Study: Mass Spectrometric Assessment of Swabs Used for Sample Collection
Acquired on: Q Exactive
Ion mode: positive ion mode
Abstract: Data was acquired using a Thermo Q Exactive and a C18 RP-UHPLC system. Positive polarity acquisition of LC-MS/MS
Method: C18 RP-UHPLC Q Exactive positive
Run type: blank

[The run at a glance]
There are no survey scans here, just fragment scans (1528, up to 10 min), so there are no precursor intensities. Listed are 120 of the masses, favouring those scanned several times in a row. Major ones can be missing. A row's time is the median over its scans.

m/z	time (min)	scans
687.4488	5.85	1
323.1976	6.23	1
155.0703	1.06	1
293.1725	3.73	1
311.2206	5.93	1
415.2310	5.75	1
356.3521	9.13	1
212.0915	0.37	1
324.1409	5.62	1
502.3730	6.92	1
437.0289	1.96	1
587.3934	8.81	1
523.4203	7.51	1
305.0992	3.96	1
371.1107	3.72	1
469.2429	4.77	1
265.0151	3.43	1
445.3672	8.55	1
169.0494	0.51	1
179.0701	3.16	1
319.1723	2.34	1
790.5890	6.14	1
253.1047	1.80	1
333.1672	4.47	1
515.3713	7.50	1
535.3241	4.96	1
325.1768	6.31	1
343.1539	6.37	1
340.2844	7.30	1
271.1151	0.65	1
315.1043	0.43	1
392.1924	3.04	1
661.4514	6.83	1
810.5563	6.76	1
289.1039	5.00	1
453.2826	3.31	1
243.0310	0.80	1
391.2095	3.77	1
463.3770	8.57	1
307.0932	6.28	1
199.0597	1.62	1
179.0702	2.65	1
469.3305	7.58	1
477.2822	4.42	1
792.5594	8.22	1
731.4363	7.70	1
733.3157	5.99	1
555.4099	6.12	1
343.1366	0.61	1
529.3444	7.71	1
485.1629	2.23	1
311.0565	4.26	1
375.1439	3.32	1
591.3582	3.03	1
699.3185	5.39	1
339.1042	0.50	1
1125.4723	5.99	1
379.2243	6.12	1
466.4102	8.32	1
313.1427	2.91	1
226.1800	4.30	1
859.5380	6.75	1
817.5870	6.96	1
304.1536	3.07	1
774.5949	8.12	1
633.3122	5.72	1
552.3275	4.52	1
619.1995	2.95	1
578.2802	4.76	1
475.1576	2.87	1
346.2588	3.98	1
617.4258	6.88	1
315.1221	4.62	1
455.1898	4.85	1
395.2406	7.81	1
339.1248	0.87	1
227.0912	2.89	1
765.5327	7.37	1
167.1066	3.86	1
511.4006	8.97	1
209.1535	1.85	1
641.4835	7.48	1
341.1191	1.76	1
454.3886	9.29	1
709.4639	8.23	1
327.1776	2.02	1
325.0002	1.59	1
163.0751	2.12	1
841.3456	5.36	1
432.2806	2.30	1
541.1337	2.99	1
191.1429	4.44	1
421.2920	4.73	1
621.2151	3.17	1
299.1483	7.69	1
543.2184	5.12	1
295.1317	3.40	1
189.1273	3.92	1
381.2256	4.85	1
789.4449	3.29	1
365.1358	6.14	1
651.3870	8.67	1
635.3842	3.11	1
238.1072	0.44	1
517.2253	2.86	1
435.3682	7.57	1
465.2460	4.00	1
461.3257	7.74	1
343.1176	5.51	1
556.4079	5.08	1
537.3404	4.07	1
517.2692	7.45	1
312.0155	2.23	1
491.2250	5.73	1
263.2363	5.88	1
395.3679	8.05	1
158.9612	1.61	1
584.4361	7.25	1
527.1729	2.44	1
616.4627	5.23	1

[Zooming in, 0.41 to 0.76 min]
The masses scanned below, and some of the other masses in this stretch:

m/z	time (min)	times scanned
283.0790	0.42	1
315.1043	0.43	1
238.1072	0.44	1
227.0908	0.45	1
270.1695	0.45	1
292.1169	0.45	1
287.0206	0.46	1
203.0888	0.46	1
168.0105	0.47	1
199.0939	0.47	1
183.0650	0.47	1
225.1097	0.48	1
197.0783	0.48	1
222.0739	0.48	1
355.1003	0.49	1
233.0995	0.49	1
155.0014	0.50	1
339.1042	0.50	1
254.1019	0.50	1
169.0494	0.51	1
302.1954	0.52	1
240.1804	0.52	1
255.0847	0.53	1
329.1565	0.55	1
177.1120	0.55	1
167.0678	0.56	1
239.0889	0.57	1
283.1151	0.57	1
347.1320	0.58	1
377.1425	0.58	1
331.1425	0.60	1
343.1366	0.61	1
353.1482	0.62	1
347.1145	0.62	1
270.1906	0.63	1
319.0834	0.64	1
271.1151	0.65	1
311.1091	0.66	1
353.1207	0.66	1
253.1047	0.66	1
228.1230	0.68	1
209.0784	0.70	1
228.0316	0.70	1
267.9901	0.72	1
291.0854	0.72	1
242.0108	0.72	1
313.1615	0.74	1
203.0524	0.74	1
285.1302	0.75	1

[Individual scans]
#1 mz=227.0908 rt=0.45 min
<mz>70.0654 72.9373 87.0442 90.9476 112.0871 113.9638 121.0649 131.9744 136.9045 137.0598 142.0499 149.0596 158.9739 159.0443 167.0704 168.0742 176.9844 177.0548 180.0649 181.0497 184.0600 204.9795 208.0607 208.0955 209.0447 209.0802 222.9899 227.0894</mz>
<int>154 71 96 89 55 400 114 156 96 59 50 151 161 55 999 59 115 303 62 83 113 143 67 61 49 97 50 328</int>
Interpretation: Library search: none. No formula scored well. Losses from the precursor: C2H4O2 to 167.0704. By mass alone: 121.0649 C8H9O+, 87.0442 C4H7O2+, 70.0654 C4H8N+. Possible markers: 70.0654 (proline immonium).

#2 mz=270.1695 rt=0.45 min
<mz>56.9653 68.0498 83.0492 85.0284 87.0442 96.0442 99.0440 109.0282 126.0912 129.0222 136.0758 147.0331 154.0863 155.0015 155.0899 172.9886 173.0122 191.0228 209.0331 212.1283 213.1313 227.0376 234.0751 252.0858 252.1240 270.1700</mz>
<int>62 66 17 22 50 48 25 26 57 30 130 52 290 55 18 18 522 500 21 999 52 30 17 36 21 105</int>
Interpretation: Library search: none. No formula scored well. By mass alone: 154.0863 C8H12NO2+, 136.0758 C8H10NO+, 68.0498 C4H6N+.

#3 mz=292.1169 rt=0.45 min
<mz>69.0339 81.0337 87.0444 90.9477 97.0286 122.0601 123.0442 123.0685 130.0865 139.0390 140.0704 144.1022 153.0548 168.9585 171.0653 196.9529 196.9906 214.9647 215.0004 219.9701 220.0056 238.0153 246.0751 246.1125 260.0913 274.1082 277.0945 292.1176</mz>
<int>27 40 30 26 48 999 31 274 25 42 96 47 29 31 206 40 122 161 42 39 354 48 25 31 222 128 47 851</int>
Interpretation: The ion is C15H18NO5+. A better scan would help confirm this. (p = 0.96).
Peak assignments:
- 292.1176 C15H18NO5+ precursor
- 274.1082 C15H16NO4+
- 260.0913 C14H14NO4+
- 171.0653 C8H11O4+
- 144.1022 C7H14NO2+
- 140.0704 C7H10NO2+
- 139.0390 C7H7O3+
- 123.0685 C7H9NO+•
- 122.0601 C7H8NO+
- 97.0286 C5H5O2+
- 81.0337 C5H5O+

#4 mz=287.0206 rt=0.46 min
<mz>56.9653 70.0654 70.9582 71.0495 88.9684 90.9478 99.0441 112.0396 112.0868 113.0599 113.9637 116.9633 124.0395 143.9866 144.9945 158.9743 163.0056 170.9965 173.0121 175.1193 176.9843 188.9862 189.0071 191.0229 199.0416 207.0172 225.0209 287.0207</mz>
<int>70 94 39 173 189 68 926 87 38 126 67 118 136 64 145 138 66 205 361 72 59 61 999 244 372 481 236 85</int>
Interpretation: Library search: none. No formula scored well. By mass alone: 113.0599 C6H9O2+, 99.0441 C5H7O2+, 71.0495 C4H7O+, 70.0654 C4H8N+.

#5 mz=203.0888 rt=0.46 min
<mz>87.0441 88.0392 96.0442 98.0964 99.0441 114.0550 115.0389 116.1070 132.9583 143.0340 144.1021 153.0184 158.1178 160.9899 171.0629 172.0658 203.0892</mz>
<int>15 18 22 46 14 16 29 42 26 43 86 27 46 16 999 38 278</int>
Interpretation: Likely formula C7H16O5 ([M+Na]+, ion C7H16NaO5+). (p = 0.96).
Chance of each structure for C7H16O5 [M+Na]+:
- COC(CC(O)C(O)CO)OC (in silico) (0.07)
- COC(OC)C(O)C(O)C(C)O (in silico) (0.04)
- not listed (0.89)
Peak assignments:
- 203.0892 C7H16NaO5+ precursor
- 171.0629 C6H12NaO4+

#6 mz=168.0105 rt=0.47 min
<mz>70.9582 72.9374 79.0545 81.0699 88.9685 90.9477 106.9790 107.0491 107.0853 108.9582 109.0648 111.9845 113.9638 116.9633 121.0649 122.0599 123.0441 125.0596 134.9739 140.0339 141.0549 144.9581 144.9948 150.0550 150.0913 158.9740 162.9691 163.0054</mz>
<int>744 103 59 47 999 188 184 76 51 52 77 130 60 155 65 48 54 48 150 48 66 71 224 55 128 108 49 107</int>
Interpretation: Reads as iron adduct ion (FeC6H10NO+). (p = 0.96)

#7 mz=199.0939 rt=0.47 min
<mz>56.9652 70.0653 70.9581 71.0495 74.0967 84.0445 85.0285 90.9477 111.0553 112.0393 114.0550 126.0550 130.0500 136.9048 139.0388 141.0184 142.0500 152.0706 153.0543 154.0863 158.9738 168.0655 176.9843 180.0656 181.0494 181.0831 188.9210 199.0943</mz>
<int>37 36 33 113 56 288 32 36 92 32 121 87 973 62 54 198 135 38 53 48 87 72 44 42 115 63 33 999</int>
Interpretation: Tentative composition C8H16NaO4+. This ion alone may not settle the call. Much of the strong signal is not assigned to this ion.

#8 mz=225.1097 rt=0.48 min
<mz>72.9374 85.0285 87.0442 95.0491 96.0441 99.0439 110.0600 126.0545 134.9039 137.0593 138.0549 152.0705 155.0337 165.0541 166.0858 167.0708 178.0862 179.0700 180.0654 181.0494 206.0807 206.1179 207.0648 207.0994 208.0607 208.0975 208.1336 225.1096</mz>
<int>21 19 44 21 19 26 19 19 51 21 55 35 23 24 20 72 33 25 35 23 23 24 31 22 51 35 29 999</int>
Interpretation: Tentative composition C10H18NaO4+. The call may need more than this one scan.

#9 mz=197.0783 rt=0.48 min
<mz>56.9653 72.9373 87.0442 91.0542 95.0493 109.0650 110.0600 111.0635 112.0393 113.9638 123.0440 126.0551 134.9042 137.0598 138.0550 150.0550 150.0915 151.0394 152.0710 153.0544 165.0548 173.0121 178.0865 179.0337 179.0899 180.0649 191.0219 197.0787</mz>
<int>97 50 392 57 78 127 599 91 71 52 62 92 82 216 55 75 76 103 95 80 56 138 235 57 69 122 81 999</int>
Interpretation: Tentative composition C8H14NaO4+. This ion alone may not settle the call.

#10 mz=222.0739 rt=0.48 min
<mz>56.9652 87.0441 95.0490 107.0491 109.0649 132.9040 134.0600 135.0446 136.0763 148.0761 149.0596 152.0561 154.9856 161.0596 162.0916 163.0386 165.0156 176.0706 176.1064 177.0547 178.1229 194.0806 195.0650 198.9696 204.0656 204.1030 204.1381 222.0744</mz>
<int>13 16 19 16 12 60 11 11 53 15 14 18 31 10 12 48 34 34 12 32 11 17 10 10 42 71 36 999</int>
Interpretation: Tentative composition C9H13NNaO4+. This ion alone may not settle the call.

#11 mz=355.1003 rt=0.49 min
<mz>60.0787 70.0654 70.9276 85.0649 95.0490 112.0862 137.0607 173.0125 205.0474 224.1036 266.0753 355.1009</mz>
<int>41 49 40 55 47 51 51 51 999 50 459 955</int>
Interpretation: Likely formula C14H20O9 ([M+Na]+, ion C14H20NaO9+). (p = 0.84). Class: Organooxygen compounds. A better scan would help confirm this.
Chance of each structure for C14H20O9 [M+Na]+:
- Koaburaside, COc1cc(OC2OC(CO)C(O)C(O)C2O)cc(OC)c1O (0.09)
- Leonuriside A, COc1cc(O)cc(OC)c1OC1OC(CO)C(O)C(O)C1O (0.05)
- not listed (0.86)
Peak assignments:
- 355.1009 C14H20NaO9+ precursor
- 266.0753 C11H15NaO6+•
- 205.0474 C9H10NaO4+
- 137.0607 C8H9O2+
- 95.0490 C6H7O+
- 85.0649 C5H9O+

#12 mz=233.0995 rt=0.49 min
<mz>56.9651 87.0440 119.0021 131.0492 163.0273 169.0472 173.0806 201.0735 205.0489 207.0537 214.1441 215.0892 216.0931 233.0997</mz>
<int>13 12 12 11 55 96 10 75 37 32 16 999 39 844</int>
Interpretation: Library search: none. Tentative formulas, best first: C8H18NaO6+ 0.39; C14H17OS+ 0.35. Losses from the precursor: H2O to 215.0892.

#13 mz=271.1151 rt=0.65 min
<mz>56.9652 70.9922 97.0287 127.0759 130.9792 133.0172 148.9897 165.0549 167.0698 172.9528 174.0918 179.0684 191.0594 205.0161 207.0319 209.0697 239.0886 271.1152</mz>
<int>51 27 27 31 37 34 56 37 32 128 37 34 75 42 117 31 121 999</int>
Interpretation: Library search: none. No formula scored well. Losses from the precursor: CH4O to 239.0886. By mass alone: 127.0759 C7H11O2+.

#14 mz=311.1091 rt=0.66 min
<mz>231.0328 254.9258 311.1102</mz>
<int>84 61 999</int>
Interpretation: Tentative composition C14H16N4NaO3+. This ion alone may not settle the call.

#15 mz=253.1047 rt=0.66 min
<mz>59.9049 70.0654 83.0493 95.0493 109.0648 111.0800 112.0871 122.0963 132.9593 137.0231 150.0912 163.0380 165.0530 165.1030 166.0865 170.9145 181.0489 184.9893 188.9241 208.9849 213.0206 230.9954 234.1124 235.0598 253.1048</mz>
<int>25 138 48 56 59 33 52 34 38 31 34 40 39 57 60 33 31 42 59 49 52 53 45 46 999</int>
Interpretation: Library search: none. No formula scored well. Losses from the precursor: C2H8NO4P to 112.0871. By mass alone: 122.0963 C8H12N+, 109.0648 C7H9O+, 95.0493 C6H7O+, 83.0493 C5H7O+, 70.0654 C4H8N+. Possible markers: 70.0654 (proline immonium).

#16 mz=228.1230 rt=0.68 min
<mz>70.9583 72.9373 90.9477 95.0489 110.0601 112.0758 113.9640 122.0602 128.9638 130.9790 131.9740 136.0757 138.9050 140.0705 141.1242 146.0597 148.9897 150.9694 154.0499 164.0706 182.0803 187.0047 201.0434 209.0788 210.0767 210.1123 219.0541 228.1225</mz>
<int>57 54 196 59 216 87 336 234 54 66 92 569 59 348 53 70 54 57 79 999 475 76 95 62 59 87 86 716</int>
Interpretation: Likely formula C11H17NO4 ([M+H]+, ion C11H18NO4+). (p = 0.74).
Peak assignments:
- 228.1225 C11H18NO4+ precursor
- 210.1123 C11H16NO3+
- 182.0803 C9H12NO3+
- 164.0706 C9H10NO2+
- 154.0499 C7H8NO3+
- 146.0597 C9H8NO+
- 140.0705 C7H10NO2+
- 136.0757 C8H10NO+
- 122.0602 C7H8NO+
- 112.0758 C6H10NO+
- 110.0601 C6H8NO+
- 95.0489 C6H7O+

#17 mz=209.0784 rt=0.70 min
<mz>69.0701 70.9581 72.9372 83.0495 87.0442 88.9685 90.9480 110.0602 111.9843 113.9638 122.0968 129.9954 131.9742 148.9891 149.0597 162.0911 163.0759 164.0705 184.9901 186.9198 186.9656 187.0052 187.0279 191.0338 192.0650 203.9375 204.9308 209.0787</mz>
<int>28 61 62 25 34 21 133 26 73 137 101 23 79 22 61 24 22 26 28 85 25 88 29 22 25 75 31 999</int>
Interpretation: The ion is C9H14NaO4+. This ion alone may not settle the call.

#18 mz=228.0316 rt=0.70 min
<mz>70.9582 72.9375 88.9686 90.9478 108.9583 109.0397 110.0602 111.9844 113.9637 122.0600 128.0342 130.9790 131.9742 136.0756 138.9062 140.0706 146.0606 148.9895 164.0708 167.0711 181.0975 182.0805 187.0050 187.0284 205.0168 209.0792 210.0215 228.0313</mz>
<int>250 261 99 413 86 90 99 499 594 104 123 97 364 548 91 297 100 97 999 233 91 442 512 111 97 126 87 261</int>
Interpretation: Reads as iron adduct ion (FeC8H14NO3+). (p = 0.81)

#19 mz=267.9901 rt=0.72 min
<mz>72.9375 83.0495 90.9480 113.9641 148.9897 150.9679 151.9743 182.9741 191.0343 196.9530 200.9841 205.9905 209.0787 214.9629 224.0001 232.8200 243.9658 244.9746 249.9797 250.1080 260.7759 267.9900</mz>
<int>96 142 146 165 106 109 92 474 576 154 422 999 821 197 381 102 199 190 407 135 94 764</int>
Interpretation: Reads as iron adduct ion (FeC9H10NO5+). (p = 0.82)

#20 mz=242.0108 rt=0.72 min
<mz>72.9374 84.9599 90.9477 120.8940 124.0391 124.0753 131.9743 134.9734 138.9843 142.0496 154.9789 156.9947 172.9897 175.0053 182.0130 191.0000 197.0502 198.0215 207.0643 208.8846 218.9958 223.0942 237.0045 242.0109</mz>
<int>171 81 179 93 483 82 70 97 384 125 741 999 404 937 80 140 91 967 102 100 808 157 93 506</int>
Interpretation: Reads as iron adduct ion (FeC8H12NO4+). (p = 0.91)

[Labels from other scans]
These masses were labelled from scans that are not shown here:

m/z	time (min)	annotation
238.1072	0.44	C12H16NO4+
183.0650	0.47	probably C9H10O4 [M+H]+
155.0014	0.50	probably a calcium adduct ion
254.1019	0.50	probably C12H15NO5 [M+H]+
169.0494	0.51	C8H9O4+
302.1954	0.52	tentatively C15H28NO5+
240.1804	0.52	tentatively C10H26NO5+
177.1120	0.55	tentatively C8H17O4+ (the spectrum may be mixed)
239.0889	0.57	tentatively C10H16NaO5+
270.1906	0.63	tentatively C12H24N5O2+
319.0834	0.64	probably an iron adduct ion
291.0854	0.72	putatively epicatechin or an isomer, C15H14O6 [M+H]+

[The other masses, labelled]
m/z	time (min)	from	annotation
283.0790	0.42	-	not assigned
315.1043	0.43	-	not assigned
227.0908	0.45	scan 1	not assigned
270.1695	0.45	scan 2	not assigned
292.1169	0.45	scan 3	probably C15H18NO5+
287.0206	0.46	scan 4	not assigned
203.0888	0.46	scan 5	probably C7H16O5 [M+Na]+
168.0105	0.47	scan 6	probably an iron adduct ion
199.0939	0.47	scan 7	tentatively C8H16NaO4+ (the spectrum may be mixed)
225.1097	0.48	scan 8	tentatively C10H18NaO4+
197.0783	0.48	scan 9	tentatively C8H14NaO4+
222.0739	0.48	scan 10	tentatively C9H13NNaO4+
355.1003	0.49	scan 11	probably C14H20O9 [M+Na]+
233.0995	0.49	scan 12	not assigned
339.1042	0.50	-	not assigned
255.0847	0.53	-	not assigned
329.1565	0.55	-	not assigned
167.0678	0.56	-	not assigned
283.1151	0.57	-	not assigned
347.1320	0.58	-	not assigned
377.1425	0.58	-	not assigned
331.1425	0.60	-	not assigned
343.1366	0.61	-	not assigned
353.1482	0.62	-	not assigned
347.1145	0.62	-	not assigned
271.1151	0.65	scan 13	not assigned
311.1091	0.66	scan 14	tentatively C14H16N4NaO3+
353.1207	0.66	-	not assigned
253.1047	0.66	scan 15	not assigned
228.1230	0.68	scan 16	probably C11H17NO4 [M+H]+
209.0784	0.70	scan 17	probably C9H14NaO4+
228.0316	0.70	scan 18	probably an iron adduct ion
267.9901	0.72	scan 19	probably an iron adduct ion
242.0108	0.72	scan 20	probably an iron adduct ion
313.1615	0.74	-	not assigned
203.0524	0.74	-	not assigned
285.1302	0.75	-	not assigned